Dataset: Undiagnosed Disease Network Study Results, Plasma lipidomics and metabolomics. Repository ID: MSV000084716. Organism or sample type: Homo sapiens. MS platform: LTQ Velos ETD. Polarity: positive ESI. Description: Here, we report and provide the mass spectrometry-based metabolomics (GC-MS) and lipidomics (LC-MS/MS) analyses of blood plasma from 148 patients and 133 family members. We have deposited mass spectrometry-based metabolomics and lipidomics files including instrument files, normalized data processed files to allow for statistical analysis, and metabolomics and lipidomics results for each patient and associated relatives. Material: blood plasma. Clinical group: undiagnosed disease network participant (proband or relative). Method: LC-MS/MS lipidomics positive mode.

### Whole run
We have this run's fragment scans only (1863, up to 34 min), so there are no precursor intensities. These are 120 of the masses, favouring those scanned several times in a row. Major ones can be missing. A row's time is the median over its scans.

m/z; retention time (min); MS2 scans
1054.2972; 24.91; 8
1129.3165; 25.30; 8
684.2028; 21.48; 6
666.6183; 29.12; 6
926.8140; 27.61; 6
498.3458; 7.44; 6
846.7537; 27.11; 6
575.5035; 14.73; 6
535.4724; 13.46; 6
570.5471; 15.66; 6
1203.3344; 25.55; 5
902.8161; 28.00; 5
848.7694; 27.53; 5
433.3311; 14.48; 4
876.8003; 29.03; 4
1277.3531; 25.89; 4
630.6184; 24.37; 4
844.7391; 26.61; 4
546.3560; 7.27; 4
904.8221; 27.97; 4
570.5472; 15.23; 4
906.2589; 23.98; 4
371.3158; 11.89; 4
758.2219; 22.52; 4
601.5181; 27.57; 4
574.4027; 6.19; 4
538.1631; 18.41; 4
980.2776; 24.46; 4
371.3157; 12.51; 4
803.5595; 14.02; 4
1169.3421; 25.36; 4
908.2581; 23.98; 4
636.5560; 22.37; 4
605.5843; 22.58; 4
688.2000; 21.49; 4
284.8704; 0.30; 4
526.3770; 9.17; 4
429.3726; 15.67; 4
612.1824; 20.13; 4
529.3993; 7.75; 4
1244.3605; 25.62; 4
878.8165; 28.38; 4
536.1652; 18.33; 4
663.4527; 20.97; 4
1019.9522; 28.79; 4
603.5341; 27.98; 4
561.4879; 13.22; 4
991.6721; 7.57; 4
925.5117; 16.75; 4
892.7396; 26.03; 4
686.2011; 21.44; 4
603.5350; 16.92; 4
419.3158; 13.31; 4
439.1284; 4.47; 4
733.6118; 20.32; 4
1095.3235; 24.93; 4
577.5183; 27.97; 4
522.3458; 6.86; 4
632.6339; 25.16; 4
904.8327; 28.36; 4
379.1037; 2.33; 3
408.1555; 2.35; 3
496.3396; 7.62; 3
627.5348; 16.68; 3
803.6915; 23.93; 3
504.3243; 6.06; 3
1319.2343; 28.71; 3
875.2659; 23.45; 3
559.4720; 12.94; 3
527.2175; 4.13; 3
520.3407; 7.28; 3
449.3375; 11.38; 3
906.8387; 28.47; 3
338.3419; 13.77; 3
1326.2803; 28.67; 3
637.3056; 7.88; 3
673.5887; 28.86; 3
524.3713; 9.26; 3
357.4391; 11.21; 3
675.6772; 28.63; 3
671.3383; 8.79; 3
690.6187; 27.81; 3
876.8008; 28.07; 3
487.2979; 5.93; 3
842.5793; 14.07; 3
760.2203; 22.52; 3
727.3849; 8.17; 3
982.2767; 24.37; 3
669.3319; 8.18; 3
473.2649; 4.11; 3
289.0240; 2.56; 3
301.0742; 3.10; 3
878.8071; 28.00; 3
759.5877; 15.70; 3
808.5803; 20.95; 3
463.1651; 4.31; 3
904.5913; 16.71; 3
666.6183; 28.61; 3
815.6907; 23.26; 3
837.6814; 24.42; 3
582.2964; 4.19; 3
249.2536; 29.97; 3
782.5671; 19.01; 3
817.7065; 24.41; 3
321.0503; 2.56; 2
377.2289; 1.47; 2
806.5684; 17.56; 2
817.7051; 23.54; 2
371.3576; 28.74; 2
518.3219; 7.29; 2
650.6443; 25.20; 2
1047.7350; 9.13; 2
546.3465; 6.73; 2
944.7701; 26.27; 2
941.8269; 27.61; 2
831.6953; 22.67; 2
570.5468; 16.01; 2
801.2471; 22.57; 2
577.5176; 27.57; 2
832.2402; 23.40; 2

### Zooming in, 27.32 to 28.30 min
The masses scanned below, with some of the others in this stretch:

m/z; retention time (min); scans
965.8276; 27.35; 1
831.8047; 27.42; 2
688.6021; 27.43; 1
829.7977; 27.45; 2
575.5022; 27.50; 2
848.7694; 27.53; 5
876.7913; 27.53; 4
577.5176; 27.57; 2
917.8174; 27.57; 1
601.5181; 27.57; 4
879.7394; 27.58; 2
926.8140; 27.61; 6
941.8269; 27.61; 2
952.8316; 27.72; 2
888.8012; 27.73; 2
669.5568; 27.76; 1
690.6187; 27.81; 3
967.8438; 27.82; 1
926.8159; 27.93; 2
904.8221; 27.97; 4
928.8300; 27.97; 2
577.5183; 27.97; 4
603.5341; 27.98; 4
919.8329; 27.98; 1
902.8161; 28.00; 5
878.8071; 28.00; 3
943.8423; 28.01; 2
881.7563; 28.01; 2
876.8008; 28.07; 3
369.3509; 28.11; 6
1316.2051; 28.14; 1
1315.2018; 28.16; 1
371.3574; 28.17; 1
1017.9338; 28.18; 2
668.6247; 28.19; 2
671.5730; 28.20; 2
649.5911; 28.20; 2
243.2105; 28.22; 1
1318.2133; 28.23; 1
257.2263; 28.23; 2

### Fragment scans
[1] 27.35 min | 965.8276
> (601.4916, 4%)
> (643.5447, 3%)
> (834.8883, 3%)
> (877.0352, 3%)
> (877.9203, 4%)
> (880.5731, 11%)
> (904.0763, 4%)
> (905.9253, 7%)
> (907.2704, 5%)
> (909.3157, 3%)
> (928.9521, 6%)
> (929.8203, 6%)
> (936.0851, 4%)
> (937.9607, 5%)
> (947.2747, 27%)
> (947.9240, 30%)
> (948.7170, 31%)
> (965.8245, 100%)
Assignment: Ion formula probably C61H109N2O6+. This ion alone may not settle the call.

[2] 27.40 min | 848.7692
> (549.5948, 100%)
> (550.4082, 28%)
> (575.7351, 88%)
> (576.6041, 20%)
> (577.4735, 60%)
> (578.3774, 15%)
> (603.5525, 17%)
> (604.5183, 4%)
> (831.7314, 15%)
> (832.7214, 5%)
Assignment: Ion formula probably C53H102NO6+.

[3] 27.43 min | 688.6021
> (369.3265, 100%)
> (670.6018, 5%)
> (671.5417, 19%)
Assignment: Ion formula probably C47H78NO2+. This scan alone may not settle the call. Much of the strong signal is not assigned to this ion.

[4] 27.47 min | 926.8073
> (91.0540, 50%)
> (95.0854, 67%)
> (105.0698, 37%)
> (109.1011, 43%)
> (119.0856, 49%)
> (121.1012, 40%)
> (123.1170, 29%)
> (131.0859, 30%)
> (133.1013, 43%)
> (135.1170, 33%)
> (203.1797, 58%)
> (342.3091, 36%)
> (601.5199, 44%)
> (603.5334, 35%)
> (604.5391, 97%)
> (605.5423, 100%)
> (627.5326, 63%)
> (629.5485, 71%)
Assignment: Ion formula C59H106NO6+; adduct and structure open. Estimated probability 0.92. Class: Glycerolipids. What was isolated is the M+2 isotope of that ion.

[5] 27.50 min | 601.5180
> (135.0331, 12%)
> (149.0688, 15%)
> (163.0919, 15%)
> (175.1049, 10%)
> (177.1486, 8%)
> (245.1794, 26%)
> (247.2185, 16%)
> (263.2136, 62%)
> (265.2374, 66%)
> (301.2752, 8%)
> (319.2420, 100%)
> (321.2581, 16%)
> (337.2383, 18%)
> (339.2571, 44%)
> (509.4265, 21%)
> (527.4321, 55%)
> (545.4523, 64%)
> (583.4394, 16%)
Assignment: Ion formula probably C39H69O4+. This scan alone may not settle the call. Much of the strong signal is not assigned to this ion.

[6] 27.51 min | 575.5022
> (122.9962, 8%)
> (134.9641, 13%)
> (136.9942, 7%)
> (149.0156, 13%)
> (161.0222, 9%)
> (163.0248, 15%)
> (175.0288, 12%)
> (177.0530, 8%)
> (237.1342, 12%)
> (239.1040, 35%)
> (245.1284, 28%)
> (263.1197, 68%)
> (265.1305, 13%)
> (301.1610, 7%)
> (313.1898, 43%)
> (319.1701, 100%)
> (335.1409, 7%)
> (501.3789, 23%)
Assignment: Ion formula C37H67O4+; adduct and structure open. This scan alone may not settle the call. Much of the strong signal is not assigned to this ion.

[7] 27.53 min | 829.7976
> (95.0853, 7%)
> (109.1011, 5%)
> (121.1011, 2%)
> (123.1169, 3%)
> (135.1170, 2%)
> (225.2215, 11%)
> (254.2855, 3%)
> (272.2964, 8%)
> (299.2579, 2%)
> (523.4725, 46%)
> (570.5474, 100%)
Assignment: Low-mass fragments fit 109.1011 C8H13+, 95.0853 C7H11+. Formula: undetermined. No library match.

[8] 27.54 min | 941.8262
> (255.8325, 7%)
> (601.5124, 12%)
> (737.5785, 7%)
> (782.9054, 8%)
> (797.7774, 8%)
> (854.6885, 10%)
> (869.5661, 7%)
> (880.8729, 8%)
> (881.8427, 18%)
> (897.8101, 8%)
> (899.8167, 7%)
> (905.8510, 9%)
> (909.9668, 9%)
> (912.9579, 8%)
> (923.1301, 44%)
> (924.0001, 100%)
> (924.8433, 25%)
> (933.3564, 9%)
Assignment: Ion formula probably C59H109N2O6+. This ion alone may not settle the call.

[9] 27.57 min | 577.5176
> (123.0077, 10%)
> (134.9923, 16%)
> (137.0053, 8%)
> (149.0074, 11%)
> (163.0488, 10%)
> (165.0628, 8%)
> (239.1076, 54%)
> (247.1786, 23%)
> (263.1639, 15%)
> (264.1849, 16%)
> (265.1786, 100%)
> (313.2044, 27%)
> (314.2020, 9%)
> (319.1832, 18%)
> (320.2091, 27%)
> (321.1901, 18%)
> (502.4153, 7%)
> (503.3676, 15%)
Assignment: Ion formula C37H69O4+; adduct and structure open. This scan alone may not settle the call.

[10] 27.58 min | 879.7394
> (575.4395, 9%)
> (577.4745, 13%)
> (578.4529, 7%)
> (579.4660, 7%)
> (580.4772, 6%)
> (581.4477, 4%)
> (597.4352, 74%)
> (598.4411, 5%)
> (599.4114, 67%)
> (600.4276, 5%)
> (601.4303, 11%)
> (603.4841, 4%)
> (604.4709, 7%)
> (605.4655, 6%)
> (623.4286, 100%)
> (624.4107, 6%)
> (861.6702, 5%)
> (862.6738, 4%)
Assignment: Ion formula C55H100NaO6+; adduct and structure open. This scan alone may not settle the call. Much of the strong signal is not assigned to this ion.

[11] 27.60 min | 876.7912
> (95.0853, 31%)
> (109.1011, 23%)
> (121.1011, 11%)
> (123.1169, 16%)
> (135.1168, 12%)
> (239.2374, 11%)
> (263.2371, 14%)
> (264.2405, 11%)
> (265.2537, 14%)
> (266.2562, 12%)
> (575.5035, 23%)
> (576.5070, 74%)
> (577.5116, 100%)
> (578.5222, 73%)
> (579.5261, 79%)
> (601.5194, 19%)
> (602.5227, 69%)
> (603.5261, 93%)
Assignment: Ion formula probably C55H104NO6+. What was isolated is the M+2 isotope of that ion.

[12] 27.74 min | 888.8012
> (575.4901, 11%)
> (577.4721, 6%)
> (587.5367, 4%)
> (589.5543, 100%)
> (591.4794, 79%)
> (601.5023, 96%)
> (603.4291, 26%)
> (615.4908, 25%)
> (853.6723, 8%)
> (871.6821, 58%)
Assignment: Ion formula probably C56H106NO6+.

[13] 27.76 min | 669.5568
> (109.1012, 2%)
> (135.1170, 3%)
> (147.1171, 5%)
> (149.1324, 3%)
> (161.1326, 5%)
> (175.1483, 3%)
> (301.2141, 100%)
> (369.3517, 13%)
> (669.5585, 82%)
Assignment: A weak lead: CE 18:3, C45H74O2, [M+Na]+. Estimated probability 0.55.
Peak assignments: 669.5585 C45H74NaO2+ precursor; 369.3517 C27H45+; 301.2141 C18H30NaO2+; 161.1326 C12H17+; 147.1171 C11H15+

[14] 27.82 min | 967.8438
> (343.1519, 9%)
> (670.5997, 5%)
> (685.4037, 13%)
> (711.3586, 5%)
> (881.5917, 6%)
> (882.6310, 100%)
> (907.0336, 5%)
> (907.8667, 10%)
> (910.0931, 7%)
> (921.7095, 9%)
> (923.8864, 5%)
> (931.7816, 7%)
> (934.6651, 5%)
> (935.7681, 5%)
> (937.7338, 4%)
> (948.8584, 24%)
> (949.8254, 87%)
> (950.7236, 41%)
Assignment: Ion formula probably C61H111N2O6+. This ion alone may not settle the call.

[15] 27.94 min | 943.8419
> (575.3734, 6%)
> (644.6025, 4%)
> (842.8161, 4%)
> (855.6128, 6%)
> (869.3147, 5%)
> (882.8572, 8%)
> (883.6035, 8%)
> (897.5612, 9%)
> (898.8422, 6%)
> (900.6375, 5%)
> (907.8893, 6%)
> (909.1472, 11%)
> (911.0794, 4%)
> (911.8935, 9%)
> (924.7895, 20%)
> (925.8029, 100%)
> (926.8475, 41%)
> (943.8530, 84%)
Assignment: Ion formula probably C59H111N2O6+. This ion alone may not settle the call.

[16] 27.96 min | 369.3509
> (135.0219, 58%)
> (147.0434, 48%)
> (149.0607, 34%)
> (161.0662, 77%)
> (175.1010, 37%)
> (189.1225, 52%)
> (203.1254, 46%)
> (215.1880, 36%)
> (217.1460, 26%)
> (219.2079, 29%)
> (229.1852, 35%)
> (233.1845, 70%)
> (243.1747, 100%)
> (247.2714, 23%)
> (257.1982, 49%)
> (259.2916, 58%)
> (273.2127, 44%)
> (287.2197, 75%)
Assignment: Ion formula C27H45+; adduct and structure open. This scan alone may not settle the call. Much of the strong signal is not assigned to this ion.

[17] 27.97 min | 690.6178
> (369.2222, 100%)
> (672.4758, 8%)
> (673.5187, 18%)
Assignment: Ion formula probably C47H80NO2+.

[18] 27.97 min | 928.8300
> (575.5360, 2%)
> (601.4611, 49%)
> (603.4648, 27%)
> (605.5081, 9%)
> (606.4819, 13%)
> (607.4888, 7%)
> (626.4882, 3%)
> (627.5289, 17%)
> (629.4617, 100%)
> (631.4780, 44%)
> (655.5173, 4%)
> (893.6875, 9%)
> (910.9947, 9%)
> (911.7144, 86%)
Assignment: Ion formula C59H110NO6+; adduct and structure open. This scan alone may not settle the call. Much of the strong signal is not assigned to this ion.

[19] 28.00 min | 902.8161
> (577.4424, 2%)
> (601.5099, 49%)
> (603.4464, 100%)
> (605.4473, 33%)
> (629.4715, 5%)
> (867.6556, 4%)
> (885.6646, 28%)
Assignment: Ion formula probably C57H108NO6+. Much of the strong signal is not assigned to this ion.

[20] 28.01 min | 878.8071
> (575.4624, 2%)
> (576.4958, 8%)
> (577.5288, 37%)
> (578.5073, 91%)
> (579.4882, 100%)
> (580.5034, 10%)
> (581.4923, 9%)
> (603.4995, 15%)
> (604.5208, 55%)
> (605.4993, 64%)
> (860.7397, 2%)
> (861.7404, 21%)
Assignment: Ion formula probably C55H106NO6+. What was isolated is the M+2 isotope of that ion.

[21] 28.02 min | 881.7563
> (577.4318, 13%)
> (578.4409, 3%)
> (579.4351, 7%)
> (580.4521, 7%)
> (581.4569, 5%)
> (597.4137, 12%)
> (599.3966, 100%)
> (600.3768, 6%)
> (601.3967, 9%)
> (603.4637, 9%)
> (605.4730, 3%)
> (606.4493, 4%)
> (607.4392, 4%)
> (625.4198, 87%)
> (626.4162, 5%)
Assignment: Ion formula C55H102NaO6+; adduct and structure open. This scan alone may not settle the call. Much of the strong signal is not assigned to this ion.

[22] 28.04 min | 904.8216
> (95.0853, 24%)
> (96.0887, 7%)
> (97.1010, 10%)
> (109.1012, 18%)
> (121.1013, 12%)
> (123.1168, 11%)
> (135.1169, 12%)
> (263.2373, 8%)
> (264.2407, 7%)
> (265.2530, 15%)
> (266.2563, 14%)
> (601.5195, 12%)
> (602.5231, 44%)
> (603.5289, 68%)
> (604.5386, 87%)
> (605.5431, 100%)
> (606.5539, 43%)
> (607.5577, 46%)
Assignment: Ion formula C57H108NO6+; adduct and structure open. What was isolated is the M+2 isotope of that ion.

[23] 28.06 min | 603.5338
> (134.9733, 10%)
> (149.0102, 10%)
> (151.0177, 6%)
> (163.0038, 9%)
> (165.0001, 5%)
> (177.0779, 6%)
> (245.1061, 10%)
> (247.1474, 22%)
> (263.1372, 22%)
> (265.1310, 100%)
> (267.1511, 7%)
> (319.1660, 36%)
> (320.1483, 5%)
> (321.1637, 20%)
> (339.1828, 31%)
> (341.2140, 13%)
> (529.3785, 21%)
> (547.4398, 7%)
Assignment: Ion formula C39H71O4+; adduct and structure open. This scan alone may not settle the call. Much of the strong signal is not assigned to this ion.

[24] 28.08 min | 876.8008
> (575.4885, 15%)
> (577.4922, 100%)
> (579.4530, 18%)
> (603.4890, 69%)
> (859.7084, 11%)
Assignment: Ion formula C55H106NO6+; adduct and structure open. This scan alone may not settle the call. Much of the strong signal is not assigned to this ion.

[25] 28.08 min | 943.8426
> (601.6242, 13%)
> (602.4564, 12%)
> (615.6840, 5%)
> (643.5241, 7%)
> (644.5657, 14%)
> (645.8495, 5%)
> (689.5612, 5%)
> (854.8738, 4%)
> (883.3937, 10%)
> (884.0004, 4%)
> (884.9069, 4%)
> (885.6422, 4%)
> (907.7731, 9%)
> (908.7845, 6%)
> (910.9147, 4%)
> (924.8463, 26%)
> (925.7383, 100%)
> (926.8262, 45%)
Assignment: Ion formula probably C59H111N2O6+. This ion alone may not settle the call.

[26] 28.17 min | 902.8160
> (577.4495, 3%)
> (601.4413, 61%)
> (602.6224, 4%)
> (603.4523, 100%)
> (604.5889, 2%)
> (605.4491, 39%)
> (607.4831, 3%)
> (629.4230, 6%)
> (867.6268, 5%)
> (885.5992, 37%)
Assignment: Ion formula C57H108NO6+; adduct and structure open. This scan alone may not settle the call. Much of the strong signal is not assigned to this ion.

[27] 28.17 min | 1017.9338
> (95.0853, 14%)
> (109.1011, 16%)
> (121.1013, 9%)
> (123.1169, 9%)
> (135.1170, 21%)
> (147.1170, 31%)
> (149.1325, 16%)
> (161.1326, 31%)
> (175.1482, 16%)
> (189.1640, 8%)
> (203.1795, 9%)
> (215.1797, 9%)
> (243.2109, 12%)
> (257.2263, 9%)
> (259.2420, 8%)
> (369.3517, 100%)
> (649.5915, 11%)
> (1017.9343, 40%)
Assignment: Low-mass fragments fit 161.1326 C12H17+, 149.1325 C11H17+, 147.1170 C11H15+, 135.1170 C10H15+, 123.1169 C9H15+, 121.1013 C9H13+, 109.1011 C8H13+, 95.0853 C7H11+. Formula: undetermined. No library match.

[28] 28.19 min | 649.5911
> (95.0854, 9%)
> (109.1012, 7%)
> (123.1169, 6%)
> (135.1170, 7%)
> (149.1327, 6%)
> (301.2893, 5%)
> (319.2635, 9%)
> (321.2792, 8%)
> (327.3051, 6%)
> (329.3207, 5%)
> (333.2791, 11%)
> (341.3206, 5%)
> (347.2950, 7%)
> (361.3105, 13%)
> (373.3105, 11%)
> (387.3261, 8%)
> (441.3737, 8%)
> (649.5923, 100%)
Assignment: Ion formula probably C45H77O2+. Estimated probability 0.77.
Peak assignments: 649.5923 C45H77O2+ precursor; 441.3737 C30H49O2+; 387.3261 C26H43O2+; 373.3105 C25H41O2+; 361.3105 C24H41O2+; 347.2950 C23H39O2+; 341.3206 C25H41+; 333.2791 C22H37O2+; 329.3207 C24H41+; 327.3051 C24H39+; 321.2792 C21H37O2+; 319.2635 C21H35O2+; 301.2893 C22H37+; 149.1327 C11H17+; 135.1170 C10H15+; 123.1169 C9H15+; 109.1012 C8H13+; 95.0854 C7H11+

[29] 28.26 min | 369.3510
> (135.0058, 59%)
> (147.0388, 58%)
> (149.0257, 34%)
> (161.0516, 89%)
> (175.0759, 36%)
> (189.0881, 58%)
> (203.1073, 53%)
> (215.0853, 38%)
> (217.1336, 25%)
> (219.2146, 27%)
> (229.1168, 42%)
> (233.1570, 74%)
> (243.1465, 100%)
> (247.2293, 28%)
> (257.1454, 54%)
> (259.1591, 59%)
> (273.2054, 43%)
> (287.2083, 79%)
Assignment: Ion formula C27H45+; adduct and structure open. This scan alone may not settle the call. Much of the strong signal is not assigned to this ion.

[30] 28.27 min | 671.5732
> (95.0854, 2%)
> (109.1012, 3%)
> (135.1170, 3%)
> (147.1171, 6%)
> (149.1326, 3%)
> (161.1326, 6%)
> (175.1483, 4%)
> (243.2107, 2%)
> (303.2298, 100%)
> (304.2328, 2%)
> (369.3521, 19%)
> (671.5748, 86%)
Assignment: A weak lead: CE 18:2, C45H76O2, [M+Na]+. Estimated probability 0.58.
Peak assignments: 671.5748 C45H76NaO2+ precursor; 369.3521 C27H45+; 303.2298 C18H32NaO2+; 161.1326 C12H17+; 147.1171 C11H15+

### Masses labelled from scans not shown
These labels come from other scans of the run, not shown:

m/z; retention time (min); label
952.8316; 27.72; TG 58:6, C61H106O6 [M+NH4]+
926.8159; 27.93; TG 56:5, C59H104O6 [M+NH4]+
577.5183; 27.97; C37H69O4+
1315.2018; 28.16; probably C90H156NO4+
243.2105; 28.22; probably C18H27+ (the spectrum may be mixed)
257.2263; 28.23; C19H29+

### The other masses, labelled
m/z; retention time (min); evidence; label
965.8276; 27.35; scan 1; tentatively C61H109N2O6+
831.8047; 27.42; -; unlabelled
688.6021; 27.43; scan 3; tentatively C47H78NO2+ (the spectrum may be mixed)
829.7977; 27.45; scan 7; unlabelled
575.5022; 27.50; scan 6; probably C37H67O4+ (the spectrum may be mixed)
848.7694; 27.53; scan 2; tentatively C53H102NO6+
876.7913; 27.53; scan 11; perhaps an isotope peak of C55H104NO6+
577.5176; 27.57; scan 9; probably C37H69O4+
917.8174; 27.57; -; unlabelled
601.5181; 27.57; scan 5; tentatively C39H69O4+ (the spectrum may be mixed)
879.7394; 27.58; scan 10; probably C55H100NaO6+ (the spectrum may be mixed)
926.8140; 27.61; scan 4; perhaps an isotope peak of C59H106NO6+
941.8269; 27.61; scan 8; tentatively C59H109N2O6+
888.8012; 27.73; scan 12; tentatively C56H106NO6+
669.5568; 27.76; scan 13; tentatively CE 18:3, C45H74O2 [M+Na]+
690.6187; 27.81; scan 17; tentatively C47H80NO2+
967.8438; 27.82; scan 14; tentatively C61H111N2O6+
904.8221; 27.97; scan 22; perhaps an isotope peak of C57H108NO6+
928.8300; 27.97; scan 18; probably C59H110NO6+ (the spectrum may be mixed)
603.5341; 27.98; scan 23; probably C39H71O4+ (the spectrum may be mixed)
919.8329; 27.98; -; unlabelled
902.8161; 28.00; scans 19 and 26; tentatively C57H108NO6+ (the spectrum may be mixed)
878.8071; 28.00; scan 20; perhaps an isotope peak of C55H106NO6+
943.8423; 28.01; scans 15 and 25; tentatively C59H111N2O6+
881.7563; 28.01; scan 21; probably C55H102NaO6+ (the spectrum may be mixed)
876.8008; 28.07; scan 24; probably C55H106NO6+ (the spectrum may be mixed)
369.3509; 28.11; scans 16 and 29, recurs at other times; probably C27H45+ (the spectrum may be mixed) (perhaps background, or a peak's tail)
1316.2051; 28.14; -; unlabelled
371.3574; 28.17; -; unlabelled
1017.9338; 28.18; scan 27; unlabelled
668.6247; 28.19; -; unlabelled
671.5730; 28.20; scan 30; tentatively CE 18:2, C45H76O2 [M+Na]+
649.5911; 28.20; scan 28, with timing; probably [M+H]+ of the molecule that gives 671.5730 (tentatively CE 18:2)
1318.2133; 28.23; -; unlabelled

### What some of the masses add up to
- At 28.20 min, 2 masses probably come from one molecule, tentatively CE 18:2 (C45H76O2): 671.5730 [M+Na]+ and 649.5911 [M+H]+.